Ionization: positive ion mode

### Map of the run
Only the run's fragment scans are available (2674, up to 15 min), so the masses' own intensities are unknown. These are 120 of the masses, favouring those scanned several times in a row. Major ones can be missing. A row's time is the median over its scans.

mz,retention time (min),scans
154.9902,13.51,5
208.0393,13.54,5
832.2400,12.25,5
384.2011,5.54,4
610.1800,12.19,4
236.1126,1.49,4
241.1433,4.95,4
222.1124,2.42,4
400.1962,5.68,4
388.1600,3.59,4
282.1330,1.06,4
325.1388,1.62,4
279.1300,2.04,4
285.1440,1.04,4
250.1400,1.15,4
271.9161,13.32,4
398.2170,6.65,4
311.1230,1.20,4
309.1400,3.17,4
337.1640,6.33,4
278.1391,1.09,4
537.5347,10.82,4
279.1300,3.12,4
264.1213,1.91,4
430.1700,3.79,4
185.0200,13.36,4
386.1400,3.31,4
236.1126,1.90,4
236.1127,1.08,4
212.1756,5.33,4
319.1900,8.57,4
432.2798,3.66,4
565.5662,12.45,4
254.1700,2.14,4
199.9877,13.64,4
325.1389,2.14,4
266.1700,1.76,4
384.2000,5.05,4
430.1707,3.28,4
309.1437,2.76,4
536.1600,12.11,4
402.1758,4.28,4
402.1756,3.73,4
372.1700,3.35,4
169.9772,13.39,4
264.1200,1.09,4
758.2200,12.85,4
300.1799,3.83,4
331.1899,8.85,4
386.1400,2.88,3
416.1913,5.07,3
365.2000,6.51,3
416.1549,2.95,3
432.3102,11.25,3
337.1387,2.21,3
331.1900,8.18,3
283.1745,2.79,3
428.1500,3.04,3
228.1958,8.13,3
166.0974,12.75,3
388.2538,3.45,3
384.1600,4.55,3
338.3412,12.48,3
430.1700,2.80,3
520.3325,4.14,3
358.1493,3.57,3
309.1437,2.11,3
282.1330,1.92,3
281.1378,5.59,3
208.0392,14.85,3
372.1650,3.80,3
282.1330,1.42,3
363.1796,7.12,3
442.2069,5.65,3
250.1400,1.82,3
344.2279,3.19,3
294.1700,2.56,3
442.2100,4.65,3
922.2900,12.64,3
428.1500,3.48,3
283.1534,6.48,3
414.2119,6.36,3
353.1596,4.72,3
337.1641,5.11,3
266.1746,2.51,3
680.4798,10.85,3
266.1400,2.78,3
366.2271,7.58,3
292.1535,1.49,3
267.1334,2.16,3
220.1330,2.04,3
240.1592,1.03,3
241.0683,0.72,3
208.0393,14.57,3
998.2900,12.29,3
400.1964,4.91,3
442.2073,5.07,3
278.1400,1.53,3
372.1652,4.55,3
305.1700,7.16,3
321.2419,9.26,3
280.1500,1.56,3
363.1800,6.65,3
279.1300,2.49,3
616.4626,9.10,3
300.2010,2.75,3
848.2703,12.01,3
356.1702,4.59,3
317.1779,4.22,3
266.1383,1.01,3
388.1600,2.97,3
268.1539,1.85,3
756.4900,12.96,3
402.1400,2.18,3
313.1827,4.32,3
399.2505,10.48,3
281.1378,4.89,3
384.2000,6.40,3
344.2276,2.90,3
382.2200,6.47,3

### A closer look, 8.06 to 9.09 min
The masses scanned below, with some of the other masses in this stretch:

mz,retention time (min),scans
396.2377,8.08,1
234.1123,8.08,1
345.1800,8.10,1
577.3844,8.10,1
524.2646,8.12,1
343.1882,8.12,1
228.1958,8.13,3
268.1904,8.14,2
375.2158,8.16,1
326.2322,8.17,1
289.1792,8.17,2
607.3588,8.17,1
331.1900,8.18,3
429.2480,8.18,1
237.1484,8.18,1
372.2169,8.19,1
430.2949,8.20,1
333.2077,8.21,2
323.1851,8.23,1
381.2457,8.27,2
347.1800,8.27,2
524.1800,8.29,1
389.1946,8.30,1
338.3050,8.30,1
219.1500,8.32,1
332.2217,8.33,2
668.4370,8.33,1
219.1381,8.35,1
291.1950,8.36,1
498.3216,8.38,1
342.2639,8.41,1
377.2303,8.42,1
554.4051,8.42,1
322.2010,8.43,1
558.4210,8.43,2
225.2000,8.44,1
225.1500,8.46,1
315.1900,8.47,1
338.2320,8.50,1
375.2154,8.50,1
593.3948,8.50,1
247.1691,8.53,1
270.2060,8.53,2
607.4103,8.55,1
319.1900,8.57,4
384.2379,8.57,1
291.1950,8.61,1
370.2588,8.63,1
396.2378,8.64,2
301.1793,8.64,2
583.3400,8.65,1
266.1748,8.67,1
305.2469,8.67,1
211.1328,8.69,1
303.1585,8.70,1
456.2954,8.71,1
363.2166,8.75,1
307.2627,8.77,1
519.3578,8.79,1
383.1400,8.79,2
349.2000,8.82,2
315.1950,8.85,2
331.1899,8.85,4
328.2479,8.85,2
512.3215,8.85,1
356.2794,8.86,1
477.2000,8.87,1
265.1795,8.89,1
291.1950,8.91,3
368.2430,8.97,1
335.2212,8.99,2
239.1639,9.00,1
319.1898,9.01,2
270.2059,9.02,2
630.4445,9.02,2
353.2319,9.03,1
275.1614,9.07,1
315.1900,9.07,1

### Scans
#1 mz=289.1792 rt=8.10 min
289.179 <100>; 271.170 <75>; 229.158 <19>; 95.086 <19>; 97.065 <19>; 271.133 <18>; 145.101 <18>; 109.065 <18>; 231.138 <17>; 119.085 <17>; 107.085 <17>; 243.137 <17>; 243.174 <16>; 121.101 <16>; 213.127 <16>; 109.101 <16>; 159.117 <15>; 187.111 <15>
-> Ion formula C18H25O3+; adduct and structure open. Estimated probability 0.99.
Annotated peaks:
- 289.179 precursor
- 243.174 C17H23O+ (loss of CH2O2)
- 243.137 C16H19O2+ (loss of C2H6O)
- 231.138 C15H19O2+ (loss of C3H6O)
- 229.158 C16H21O+ (loss of C2H4O2)
- 213.127 C15H17O+ (loss of C3H8O2)
- 187.111 C13H15O+
- 159.117 C12H15+
- 119.085 C9H11+
- 109.101 C8H13+
- 109.065 C7H9O+
- 107.085 C8H11+
- 97.065 C6H9O+
- 95.086 C7H11+

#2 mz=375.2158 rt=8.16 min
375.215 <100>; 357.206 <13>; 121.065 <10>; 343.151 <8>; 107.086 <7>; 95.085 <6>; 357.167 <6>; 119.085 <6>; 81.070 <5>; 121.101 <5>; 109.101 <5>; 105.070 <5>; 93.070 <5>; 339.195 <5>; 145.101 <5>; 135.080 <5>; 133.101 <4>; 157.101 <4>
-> Ion formula C22H31O5+; adduct and structure open. Estimated probability 1.00.
Annotated peaks:
- 375.215 precursor
- 357.206 C22H29O4+ (loss of H2O)
- 339.195 C22H27O3+ (loss of 2 H2O)
- 157.101 C12H13+
- 135.080 C9H11O+
- 121.065 C8H9O+
- 119.085 C9H11+
- 109.101 C8H13+
- 107.086 C8H11+
- 105.070 C8H9+
- 95.085 C7H11+
- 93.070 C7H9+
- 81.070 C6H9+

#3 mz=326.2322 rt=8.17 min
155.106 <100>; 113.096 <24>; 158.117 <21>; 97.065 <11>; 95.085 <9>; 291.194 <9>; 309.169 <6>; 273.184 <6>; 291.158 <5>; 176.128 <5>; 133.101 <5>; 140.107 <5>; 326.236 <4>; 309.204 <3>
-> Ion formula C18H32NO4+; adduct and structure open. Estimated probability 0.99.
Annotated peaks:
- 291.194 C18H27O3+ (loss of H2O + NH3)
- 273.184 C18H25O2+ (loss of 2 H2O + NH3)
- 176.128 C8H18NO3+
- 158.117 C8H16NO2+
- 155.106 C9H15O2+
- 113.096 C7H13O+
- 97.065 C6H9O+
- 95.085 C7H11+

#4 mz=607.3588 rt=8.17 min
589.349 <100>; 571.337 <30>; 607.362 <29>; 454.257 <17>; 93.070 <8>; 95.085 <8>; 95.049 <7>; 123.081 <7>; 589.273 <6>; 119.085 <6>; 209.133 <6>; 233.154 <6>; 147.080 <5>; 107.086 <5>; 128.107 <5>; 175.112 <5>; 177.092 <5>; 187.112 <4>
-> Formula C32H50N2O9 ([M+H]+), rings plus double bonds: 9. No structure assigned.
Annotated peaks:
- 607.362 precursor
- 589.349 C32H49N2O8+ (loss of H2O)
- 571.337 C32H47N2O7+ (loss of 2 H2O)
- 454.257 C24H38O8+•
- 233.154 C15H21O2+
- 209.133 C16H17+
- 175.112 C12H15O+
- 147.080 C10H11O+
- 128.107 C7H14NO+
- 123.081 C8H11O+
- 119.085 C9H11+
- 107.086 C8H11+
- 95.085 C7H11+
- 95.049 C6H7O+
- 93.070 C7H9+

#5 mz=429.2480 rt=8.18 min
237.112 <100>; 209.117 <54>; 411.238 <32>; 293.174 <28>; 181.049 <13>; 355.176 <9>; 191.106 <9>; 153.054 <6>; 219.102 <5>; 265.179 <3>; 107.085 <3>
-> Ion formula C22H37O8+; adduct and structure open. Estimated probability 0.98.
Annotated peaks:
- 411.238 C22H35O7+ (loss of H2O)
- 355.176 C18H27O7+ (loss of C4H10O)
- 293.174 C17H25O4+
- 237.112 C13H17O4+
- 219.102 C13H15O3+
- 209.117 C12H17O3+
- 191.106 C12H15O2+
- 181.049 C9H9O4+
- 153.054 C8H9O3+

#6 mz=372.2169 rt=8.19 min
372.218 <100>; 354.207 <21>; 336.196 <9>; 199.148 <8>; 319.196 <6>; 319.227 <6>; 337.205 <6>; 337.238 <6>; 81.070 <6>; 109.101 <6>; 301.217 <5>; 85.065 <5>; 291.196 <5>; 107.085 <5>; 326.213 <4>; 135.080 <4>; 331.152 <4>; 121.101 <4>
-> Ion formula C22H30NO4+; adduct and structure open. Estimated probability 1.00.
Annotated peaks:
- 372.218 precursor
- 336.196 C22H26NO2+ (loss of 2 H2O)
- 301.217 C20H29O2+ (loss of C2HNO2)
- 291.196 C18H27O3+ (loss of C4H3NO)
- 199.148 C15H19+
- 135.080 C9H11O+
- 109.101 C8H13+
- 107.085 C8H11+
- 85.065 C5H9O+
- 81.070 C6H9+

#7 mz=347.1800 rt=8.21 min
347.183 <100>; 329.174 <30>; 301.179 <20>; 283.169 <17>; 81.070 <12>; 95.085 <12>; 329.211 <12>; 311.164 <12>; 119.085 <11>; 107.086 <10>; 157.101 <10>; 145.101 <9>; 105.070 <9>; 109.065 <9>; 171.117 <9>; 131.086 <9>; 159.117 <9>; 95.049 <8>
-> By mass alone: 171.117 C13H15+, 159.117 C12H15+, 157.101 C12H13+, 131.086 C10H11+, 119.085 C9H11+, 109.065 C7H9O+, 107.086 C8H11+, 105.070 C8H9+, 95.085 C7H11+, 95.049 C6H7O+, 81.070 C6H9+.

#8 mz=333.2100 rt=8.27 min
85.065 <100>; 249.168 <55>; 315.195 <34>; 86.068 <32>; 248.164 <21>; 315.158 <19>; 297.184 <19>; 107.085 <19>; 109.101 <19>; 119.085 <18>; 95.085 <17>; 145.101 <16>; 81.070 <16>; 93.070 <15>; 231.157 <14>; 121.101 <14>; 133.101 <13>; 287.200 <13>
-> By mass alone: 119.085 C9H11+, 109.101 C8H13+, 107.085 C8H11+, 95.085 C7H11+, 93.070 C7H9+, 85.065 C5H9O+, 81.070 C6H9+.

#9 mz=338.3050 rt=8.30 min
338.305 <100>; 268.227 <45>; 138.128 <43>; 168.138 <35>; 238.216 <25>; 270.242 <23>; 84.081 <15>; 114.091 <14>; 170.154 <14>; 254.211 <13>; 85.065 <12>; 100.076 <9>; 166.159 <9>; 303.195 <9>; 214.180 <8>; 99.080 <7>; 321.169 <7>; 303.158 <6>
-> Ion formula C21H40NO2+; adduct and structure open. Estimated probability 0.98.
Annotated peaks:
- 338.305 precursor
- 270.242 C16H32NO2+ (loss of C5H8)
- 268.227 C16H30NO2+ (loss of C5H10)
- 254.211 C15H28NO2+ (loss of C6H12)
- 238.216 C15H28NO+
- 214.180 C12H24NO2+
- 170.154 C10H20NO+
- 168.138 C10H18NO+
- 166.159 C11H20N+
- 138.128 C9H16N+
- 114.091 C6H12NO+
- 100.076 C5H10NO+
- 99.080 C6H11O+
- 85.065 C5H9O+
- 84.081 C5H10N+

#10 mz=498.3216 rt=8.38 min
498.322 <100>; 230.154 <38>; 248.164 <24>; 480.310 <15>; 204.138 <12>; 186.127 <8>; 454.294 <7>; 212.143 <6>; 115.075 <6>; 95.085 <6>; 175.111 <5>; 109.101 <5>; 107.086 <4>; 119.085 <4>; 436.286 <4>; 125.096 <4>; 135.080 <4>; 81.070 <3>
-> Ion formula C30H44NO5+; adduct and structure open. Estimated probability 0.91.
Annotated peaks:
- 498.322 precursor
- 480.310 C30H42NO4+ (loss of H2O)
- 454.294 C28H40NO4+ (loss of C2H4O)
- 248.164 C15H22NO2+
- 230.154 C15H20NO+
- 212.143 C15H18N+
- 204.138 C13H18NO+
- 186.127 C13H16N+
- 175.111 C12H15O+
- 135.080 C9H11O+
- 125.096 C8H13O+
- 119.085 C9H11+
- 115.075 C6H11O2+
- 109.101 C8H13+
- 107.086 C8H11+
- 95.085 C7H11+
- 81.070 C6H9+

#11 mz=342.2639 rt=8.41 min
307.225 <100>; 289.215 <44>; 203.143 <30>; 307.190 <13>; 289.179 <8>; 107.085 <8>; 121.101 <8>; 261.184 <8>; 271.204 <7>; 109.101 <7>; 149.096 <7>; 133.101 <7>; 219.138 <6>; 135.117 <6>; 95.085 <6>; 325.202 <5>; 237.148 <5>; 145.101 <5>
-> C19H36NO4+; most likely C19H32O4 as [M+NH4]+. No structure assigned. Estimated probability 0.99.
Annotated peaks:
- 307.225 C19H31O3+ (loss of H2O + NH3)
- 289.215 C19H29O2+ (loss of 2 H2O + NH3)
- 271.204 C19H27O+
- 261.184 C17H25O2+
- 149.096 C10H13O+
- 135.117 C10H15+
- 109.101 C8H13+
- 107.085 C8H11+
- 95.085 C7H11+

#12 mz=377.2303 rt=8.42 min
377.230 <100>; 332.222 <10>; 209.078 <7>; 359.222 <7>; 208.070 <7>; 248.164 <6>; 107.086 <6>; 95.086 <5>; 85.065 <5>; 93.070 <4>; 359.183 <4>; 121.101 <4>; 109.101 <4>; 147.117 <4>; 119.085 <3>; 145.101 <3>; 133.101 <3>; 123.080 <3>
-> Tentative composition C22H33O5+. A better scan would help confirm this. Estimated probability 0.80.
Annotated peaks:
- 377.230 precursor
- 359.222 C22H31O4+ (loss of H2O)
- 147.117 C11H15+
- 123.080 C8H11O+
- 119.085 C9H11+
- 109.101 C8H13+
- 107.086 C8H11+
- 95.086 C7H11+
- 93.070 C7H9+
- 85.065 C5H9O+

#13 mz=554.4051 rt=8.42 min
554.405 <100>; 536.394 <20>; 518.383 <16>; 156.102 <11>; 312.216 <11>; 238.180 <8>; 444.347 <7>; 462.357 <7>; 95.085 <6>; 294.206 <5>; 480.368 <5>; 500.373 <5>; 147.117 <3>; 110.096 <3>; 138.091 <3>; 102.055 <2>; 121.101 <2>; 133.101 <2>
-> C31H56NO7+; most likely C31H55NO7 as [M+H]+. No structure assigned. Estimated probability 0.89.
Annotated peaks:
- 554.405 precursor
- 536.394 C31H54NO6+ (loss of H2O)
- 518.383 C31H52NO5+ (loss of 2 H2O)
- 500.373 C31H50NO4+ (loss of 3 H2O)
- 480.368 C28H50NO5+ (loss of C3H6O2)
- 462.357 C28H48NO4+ (loss of C3H8O3)
- 444.347 C28H46NO3+
- 312.216 C17H30NO4+
- 294.206 C17H28NO3+
- 238.180 C14H24NO2+
- 156.102 C8H14NO2+
- 147.117 C11H15+
- 138.091 C8H12NO+
- 110.096 C7H12N+
- 102.055 C4H8NO2+
- 95.085 C7H11+

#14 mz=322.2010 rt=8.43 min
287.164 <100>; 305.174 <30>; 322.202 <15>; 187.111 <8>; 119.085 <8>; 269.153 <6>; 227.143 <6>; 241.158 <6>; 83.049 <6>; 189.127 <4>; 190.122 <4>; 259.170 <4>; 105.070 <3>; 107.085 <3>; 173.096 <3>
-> Level 3: related to the [M+NH4]+ ion of Psilostachyin B, C=C1C(=O)OC2C1CCC(C)=C1CCC(=O)OC12C, with +C3H6 (+42.0470 Da). 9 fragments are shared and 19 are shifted. Likely C18H24O4, observed as [M+NH4]+. The scaffold is a hypothesis.
Annotated peaks:
- 322.202 precursor
- 305.174 C18H25O4+ (loss of NH3)
- 287.164 C18H23O3+ (loss of H2O + NH3)
- 269.153 C18H21O2+ (loss of 2 H2O + NH3)
- 241.158 C17H21O+
- 227.143 C16H19O+
- 189.127 C13H17O+
- 187.111 C13H15O+
- 119.085 C9H11+
- 107.085 C8H11+
- 105.070 C8H9+

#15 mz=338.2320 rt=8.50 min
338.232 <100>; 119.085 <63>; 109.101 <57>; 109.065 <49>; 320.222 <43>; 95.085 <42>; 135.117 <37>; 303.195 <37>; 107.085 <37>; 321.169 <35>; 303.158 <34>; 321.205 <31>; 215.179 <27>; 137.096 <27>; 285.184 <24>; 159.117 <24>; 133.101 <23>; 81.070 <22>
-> Ion formula C19H32NO4+; adduct and structure open. Estimated probability 0.99.
Annotated peaks:
- 338.232 precursor
- 321.205 C19H29O4+ (loss of NH3)
- 320.222 C19H30NO3+ (loss of H2O)
- 303.195 C19H27O3+ (loss of H2O + NH3)
- 285.184 C19H25O2+ (loss of 2 H2O + NH3)
- 215.179 C16H23+
- 159.117 C12H15+
- 137.096 C9H13O+
- 135.117 C10H15+
- 119.085 C9H11+
- 109.101 C8H13+
- 109.065 C7H9O+
- 107.085 C8H11+
- 95.085 C7H11+
- 81.070 C6H9+

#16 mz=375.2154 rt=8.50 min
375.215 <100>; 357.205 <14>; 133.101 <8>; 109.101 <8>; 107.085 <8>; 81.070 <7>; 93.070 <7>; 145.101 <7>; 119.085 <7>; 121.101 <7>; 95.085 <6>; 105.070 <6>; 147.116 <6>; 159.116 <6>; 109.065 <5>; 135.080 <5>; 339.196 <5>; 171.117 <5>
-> Ion formula C22H31O5+; adduct and structure open. Estimated probability 0.91.
Annotated peaks:
- 375.215 precursor
- 357.205 C22H29O4+ (loss of H2O)
- 339.196 C22H27O3+ (loss of 2 H2O)
- 171.117 C13H15+
- 159.116 C12H15+
- 147.116 C11H15+
- 135.080 C9H11O+
- 119.085 C9H11+
- 109.101 C8H13+
- 109.065 C7H9O+
- 107.085 C8H11+
- 105.070 C8H9+
- 95.085 C7H11+
- 93.070 C7H9+
- 81.070 C6H9+

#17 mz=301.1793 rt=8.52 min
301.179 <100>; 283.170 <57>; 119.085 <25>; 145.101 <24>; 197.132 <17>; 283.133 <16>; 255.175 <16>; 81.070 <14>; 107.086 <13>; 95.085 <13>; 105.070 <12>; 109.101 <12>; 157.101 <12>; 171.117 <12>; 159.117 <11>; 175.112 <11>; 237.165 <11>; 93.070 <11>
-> Ion formula C19H25O3+; adduct and structure open. Estimated probability 1.00.
Annotated peaks:
- 301.179 precursor
- 283.170 C19H23O2+ (loss of H2O)
- 255.175 C18H23O+ (loss of CH2O2)
- 197.132 C15H17+
- 175.112 C12H15O+
- 171.117 C13H15+
- 159.117 C12H15+
- 157.101 C12H13+
- 119.085 C9H11+
- 109.101 C8H13+
- 107.086 C8H11+
- 105.070 C8H9+
- 95.085 C7H11+
- 93.070 C7H9+
- 81.070 C6H9+

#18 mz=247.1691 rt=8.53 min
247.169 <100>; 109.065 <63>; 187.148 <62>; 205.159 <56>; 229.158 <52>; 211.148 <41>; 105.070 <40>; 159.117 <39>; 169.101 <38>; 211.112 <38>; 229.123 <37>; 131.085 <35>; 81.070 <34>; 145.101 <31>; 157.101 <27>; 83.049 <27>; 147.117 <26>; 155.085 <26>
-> Ion formula C16H23O2+; adduct and structure open. Estimated probability 1.00.
Annotated peaks:
- 247.169 precursor
- 229.158 C16H21O+ (loss of H2O)
- 211.148 C16H19+ (loss of 2 H2O)
- 205.159 C14H21O+ (loss of C2H2O)
- 187.148 C14H19+ (loss of C2H4O2)
- 169.101 C13H13+
- 159.117 C12H15+ (loss of C4H8O2)
- 157.101 C12H13+ (loss of C4H10O2)
- 147.117 C11H15+
- 131.085 C10H11+
- 109.065 C7H9O+
- 105.070 C8H9+
- 83.049 C5H7O+
- 81.070 C6H9+

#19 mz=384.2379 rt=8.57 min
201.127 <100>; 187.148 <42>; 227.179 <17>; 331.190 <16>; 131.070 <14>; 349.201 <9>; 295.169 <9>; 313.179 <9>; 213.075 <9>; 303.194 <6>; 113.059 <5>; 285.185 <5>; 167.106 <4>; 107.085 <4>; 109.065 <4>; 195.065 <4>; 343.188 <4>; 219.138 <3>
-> C20H34NO6+; most likely C20H30O6 as [M+NH4]+. No structure assigned. Estimated probability 0.97.
Annotated peaks:
- 349.201 C20H29O5+ (loss of H2O + NH3)
- 331.190 C20H27O4+ (loss of 2 H2O + NH3)
- 313.179 C20H25O3+
- 303.194 C19H27O3+
- 295.169 C20H23O2+
- 285.185 C19H25O2+
- 227.179 C17H23+
- 213.075 C10H13O5+
- 201.127 C14H17O+
- 187.148 C14H19+
- 167.106 C10H15O2+
- 131.070 C6H11O3+
- 113.059 C6H9O2+
- 109.065 C7H9O+
- 107.085 C8H11+

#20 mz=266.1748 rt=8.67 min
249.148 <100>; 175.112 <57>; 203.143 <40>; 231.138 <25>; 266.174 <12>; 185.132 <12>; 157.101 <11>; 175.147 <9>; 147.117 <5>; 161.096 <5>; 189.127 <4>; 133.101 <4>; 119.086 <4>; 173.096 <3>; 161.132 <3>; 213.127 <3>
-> Level 3: related to the [M+NH4]+ ion of Ambrosic acid, C=C(C(=O)O)C1CC2(C)C(=O)CCC23OC1CC3C, with -O (-15.9949 Da). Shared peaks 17, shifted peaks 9. Likely C15H20O3, observed as [M+NH4]+. Treat the relationship as a lead only.
Annotated peaks:
- 266.174 precursor
- 249.148 C15H21O3+ (loss of NH3)
- 231.138 C15H19O2+ (loss of H2O + NH3)
- 213.127 C15H17O+ (loss of 2 H2O + NH3)
- 203.143 C14H19O+ (loss of CH5NO2)
- 185.132 C14H17+
- 175.147 C13H19+ (loss of C2H5NO3)
- 175.112 C12H15O+ (loss of C3H9NO2)
- 173.096 C12H13O+
- 161.132 C12H17+
- 161.096 C11H13O+
- 157.101 C12H13+
- 147.117 C11H15+
- 119.086 C9H11+

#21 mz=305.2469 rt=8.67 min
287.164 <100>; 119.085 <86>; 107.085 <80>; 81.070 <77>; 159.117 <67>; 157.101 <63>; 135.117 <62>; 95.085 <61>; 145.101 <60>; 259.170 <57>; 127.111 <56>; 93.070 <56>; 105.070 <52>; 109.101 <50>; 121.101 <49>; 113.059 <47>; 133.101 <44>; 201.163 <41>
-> Ion formula C20H33O2+; adduct and structure open. Estimated probability 1.00.
Annotated peaks:
- 201.163 C15H21+
- 159.117 C12H15+
- 157.101 C12H13+
- 135.117 C10H15+
- 127.111 C8H15O+
- 119.085 C9H11+
- 113.059 C6H9O2+
- 109.101 C8H13+
- 107.085 C8H11+
- 105.070 C8H9+
- 95.085 C7H11+
- 93.070 C7H9+
- 81.070 C6H9+

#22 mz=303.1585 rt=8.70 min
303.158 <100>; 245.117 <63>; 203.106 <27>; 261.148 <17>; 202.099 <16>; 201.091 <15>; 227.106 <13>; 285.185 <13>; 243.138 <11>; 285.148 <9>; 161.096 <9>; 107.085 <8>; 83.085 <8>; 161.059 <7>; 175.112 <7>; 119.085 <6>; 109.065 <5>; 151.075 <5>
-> Ion formula C18H23O4+; adduct and structure open. Estimated probability 1.00.
Annotated peaks:
- 303.158 precursor
- 285.148 C18H21O3+ (loss of H2O)
- 261.148 C16H21O3+ (loss of C2H2O)
- 245.117 C15H17O3+ (loss of C3H6O)
- 243.138 C16H19O2+ (loss of C2H4O2)
- 227.106 C15H15O2+ (loss of C3H8O2)
- 203.106 C13H15O2+
- 202.099 C13H14O2+•
- 201.091 C13H13O2+
- 175.112 C12H15O+
- 161.096 C11H13O+
- 161.059 C10H9O2+
- 151.075 C9H11O2+
- 119.085 C9H11+
- 109.065 C7H9O+
- 107.085 C8H11+
- 83.085 C6H11+

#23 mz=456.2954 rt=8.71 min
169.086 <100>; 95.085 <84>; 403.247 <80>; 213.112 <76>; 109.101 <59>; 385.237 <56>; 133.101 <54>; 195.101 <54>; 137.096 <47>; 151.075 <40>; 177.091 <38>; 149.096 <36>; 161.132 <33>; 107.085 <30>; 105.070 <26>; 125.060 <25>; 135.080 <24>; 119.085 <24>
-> C24H42NO7+; most likely C24H38O7 as [M+NH4]+. No structure assigned. Estimated probability 0.98.
Annotated peaks:
- 403.247 C24H35O5+ (loss of 2 H2O + NH3)
- 385.237 C24H33O4+
- 213.112 C11H17O4+
- 195.101 C11H15O3+
- 177.091 C11H13O2+
- 169.086 C9H13O3+
- 161.132 C12H17+
- 151.075 C9H11O2+
- 149.096 C10H13O+
- 137.096 C9H13O+
- 135.080 C9H11O+
- 125.060 C7H9O2+
- 119.085 C9H11+
- 109.101 C8H13+
- 107.085 C8H11+
- 105.070 C8H9+
- 95.085 C7H11+

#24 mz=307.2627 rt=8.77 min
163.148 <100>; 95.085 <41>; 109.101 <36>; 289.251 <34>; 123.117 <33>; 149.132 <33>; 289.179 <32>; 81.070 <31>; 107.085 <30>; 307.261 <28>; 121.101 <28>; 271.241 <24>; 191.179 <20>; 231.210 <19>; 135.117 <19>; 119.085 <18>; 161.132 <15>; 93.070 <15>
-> Ion formula C20H35O2+; adduct and structure open. Estimated probability 1.00.
Annotated peaks:
- 307.261 precursor
- 289.251 C20H33O+ (loss of H2O)
- 271.241 C20H31+ (loss of 2 H2O)
- 231.210 C17H27+ (loss of C3H8O2)
- 191.179 C14H23+
- 163.148 C12H19+
- 161.132 C12H17+
- 149.132 C11H17+
- 135.117 C10H15+
- 123.117 C9H15+
- 119.085 C9H11+
- 109.101 C8H13+
- 107.085 C8H11+
- 95.085 C7H11+
- 93.070 C7H9+
- 81.070 C6H9+

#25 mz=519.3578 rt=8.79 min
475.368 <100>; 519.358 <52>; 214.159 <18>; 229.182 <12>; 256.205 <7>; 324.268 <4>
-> C33H47N2O3+; most likely C33H46N2O3 as [M+H]+. No structure assigned. Estimated probability 0.73.
Annotated peaks:
- 519.358 precursor
- 475.368 C32H47N2O+ (loss of CO2)
- 324.268 C23H34N+
- 256.205 C18H26N+
- 229.182 C16H23N+•
- 214.159 C15H20N+

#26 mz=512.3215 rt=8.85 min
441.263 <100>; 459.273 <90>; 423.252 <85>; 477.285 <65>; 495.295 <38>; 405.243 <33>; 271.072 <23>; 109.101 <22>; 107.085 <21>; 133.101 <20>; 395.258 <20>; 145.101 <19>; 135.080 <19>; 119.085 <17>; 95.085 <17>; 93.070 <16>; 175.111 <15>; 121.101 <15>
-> Ion formula C27H46NO8+; adduct and structure open. Estimated probability 1.00.
Annotated peaks:
- 495.295 C27H43O8+ (loss of NH3)
- 477.285 C27H41O7+ (loss of H2O + NH3)
- 459.273 C27H39O6+ (loss of 2 H2O + NH3)
- 441.263 C27H37O5+
- 423.252 C27H35O4+
- 395.258 C26H35O3+
- 175.111 C12H15O+
- 135.080 C9H11O+
- 119.085 C9H11+
- 109.101 C8H13+
- 107.085 C8H11+
- 95.085 C7H11+
- 93.070 C7H9+

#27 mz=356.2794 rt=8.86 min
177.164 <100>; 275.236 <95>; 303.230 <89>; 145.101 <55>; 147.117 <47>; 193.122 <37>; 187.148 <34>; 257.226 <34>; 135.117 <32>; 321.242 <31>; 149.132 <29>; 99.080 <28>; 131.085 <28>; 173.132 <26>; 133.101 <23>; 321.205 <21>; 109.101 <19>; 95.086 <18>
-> Ion formula C20H38NO4+; adduct and structure open. Estimated probability 1.00. Likely class: Prenol lipids.
Annotated peaks:
- 321.242 C20H33O3+ (loss of H2O + NH3)
- 303.230 C20H31O2+ (loss of 2 H2O + NH3)
- 275.236 C19H31O+
- 257.226 C19H29+
- 193.122 C12H17O2+
- 187.148 C14H19+
- 177.164 C13H21+
- 173.132 C13H17+
- 149.132 C11H17+
- 147.117 C11H15+
- 135.117 C10H15+
- 131.085 C10H11+
- 109.101 C8H13+
- 99.080 C6H11O+
- 95.086 C7H11+

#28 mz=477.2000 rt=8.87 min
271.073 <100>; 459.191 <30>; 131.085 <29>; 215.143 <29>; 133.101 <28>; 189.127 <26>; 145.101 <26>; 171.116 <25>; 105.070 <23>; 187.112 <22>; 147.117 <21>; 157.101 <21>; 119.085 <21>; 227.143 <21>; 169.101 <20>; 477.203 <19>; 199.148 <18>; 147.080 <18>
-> By mass alone: 171.116 C13H15+, 169.101 C13H13+, 157.101 C12H13+, 147.117 C11H15+, 131.085 C10H11+, 119.085 C9H11+, 105.070 C8H9+. Formula candidates: C19H33N4O8S+ 0.13.

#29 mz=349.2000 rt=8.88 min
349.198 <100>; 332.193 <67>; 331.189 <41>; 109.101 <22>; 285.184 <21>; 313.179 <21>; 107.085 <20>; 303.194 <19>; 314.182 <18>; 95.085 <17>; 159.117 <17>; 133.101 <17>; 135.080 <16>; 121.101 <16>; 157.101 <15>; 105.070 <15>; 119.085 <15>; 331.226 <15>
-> Losses from the precursor: H2O to 331.189, 2 H2O to 313.179, CH2O2 to 303.194, CH2O2 + H2O to 285.184. By mass alone: 159.117 C12H15+, 157.101 C12H13+, 135.080 C9H11O+, 119.085 C9H11+, 109.101 C8H13+, 107.085 C8H11+, 105.070 C8H9+, 95.085 C7H11+.

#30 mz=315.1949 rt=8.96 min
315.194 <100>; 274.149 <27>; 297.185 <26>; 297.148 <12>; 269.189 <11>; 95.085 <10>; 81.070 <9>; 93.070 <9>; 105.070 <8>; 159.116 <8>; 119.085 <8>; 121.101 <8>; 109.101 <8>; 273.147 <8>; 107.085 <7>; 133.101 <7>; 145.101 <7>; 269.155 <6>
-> Ion formula C20H27O3+; adduct and structure open. Estimated probability 1.00.
Annotated peaks:
- 315.194 precursor
- 297.185 C20H25O2+ (loss of H2O)
- 269.189 C19H25O+ (loss of CH2O2)
- 159.116 C12H15+
- 119.085 C9H11+
- 109.101 C8H13+
- 107.085 C8H11+
- 105.070 C8H9+
- 95.085 C7H11+
- 93.070 C7H9+
- 81.070 C6H9+

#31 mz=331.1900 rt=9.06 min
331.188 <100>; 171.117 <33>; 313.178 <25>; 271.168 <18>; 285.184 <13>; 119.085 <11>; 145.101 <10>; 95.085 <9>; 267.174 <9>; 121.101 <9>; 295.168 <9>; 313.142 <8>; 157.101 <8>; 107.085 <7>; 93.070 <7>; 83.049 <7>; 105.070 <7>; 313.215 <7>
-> Ion formula C20H27O4+; adduct and structure open. Estimated probability 1.00.
Annotated peaks:
- 331.188 precursor
- 313.178 C20H25O3+ (loss of H2O)
- 295.168 C20H23O2+ (loss of 2 H2O)
- 285.184 C19H25O2+ (loss of CH2O2)
- 271.168 C18H23O2+ (loss of C2H4O2)
- 267.174 C19H23O+ (loss of CH2O2 + H2O)
- 171.117 C13H15+
- 157.101 C12H13+
- 119.085 C9H11+
- 107.085 C8H11+
- 105.070 C8H9+
- 95.085 C7H11+
- 93.070 C7H9+
- 83.049 C5H7O+

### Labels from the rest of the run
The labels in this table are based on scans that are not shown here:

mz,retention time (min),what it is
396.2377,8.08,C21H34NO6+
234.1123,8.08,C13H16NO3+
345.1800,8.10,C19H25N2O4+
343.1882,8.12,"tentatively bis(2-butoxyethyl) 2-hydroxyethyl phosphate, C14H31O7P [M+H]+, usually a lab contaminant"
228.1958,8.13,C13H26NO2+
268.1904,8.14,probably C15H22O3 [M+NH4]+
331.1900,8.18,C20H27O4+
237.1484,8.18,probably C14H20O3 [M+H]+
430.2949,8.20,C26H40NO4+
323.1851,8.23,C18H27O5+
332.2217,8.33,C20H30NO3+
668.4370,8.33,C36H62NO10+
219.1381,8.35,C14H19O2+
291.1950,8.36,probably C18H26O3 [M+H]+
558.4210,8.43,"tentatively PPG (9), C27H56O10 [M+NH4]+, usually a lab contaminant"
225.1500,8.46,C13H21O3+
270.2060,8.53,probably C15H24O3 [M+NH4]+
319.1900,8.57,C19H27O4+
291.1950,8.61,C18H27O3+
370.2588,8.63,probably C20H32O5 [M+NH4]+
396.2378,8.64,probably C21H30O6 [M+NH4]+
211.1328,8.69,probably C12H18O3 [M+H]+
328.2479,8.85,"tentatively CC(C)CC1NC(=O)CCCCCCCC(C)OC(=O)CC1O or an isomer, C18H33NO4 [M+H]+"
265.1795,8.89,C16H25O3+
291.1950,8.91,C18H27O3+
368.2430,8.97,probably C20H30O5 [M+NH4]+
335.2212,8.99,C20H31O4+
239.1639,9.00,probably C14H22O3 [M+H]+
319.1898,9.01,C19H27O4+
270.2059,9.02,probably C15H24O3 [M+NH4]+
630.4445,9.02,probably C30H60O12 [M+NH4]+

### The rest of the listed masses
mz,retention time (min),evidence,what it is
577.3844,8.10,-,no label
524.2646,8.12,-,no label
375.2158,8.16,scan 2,C22H31O5+
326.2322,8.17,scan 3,C18H32NO4+
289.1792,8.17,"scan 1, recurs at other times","C18H25O3+ (perhaps background, or a peak's tail)"
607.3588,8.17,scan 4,probably C32H50N2O9 [M+H]+
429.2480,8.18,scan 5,C22H37O8+
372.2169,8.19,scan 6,C22H30NO4+
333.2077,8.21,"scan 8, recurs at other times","no label (perhaps background, or a peak's tail)"
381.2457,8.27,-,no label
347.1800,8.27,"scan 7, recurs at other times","no label (perhaps background, or a peak's tail)"
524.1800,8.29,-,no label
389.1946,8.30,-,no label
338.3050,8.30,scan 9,C21H40NO2+
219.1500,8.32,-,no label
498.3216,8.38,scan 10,C30H44NO5+
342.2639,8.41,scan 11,probably C19H32O4 [M+NH4]+
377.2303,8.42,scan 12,tentatively C22H33O5+
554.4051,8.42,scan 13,probably C31H55NO7 [M+H]+
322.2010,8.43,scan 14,probably C18H24O4 [M+NH4]+
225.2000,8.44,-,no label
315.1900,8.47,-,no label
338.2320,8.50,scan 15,C19H32NO4+
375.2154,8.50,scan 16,C22H31O5+
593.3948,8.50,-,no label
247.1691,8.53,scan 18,C16H23O2+
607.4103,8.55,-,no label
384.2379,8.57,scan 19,probably C20H30O6 [M+NH4]+
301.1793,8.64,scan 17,C19H25O3+
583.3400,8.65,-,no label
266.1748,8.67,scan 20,probably C15H20O3 [M+NH4]+
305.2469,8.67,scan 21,C20H33O2+
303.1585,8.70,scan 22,C18H23O4+
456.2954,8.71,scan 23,probably C24H38O7 [M+NH4]+
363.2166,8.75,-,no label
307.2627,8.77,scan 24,C20H35O2+
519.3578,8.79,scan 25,probably C33H46N2O3 [M+H]+
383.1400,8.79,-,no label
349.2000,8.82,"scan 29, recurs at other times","no label (perhaps background, or a peak's tail)"
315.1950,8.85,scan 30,C20H27O3+
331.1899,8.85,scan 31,C20H27O4+
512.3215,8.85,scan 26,C27H46NO8+
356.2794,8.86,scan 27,C20H38NO4+
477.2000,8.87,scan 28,no label
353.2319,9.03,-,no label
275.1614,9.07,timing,probably [M+Na]+ of the molecule that gives 270.2059 (C15H24O3)
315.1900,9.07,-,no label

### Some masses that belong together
- At 9.02 min, 2 masses probably come from one molecule, C15H24O3: 270.2059 [M+NH4]+ and 275.1614 [M+Na]+.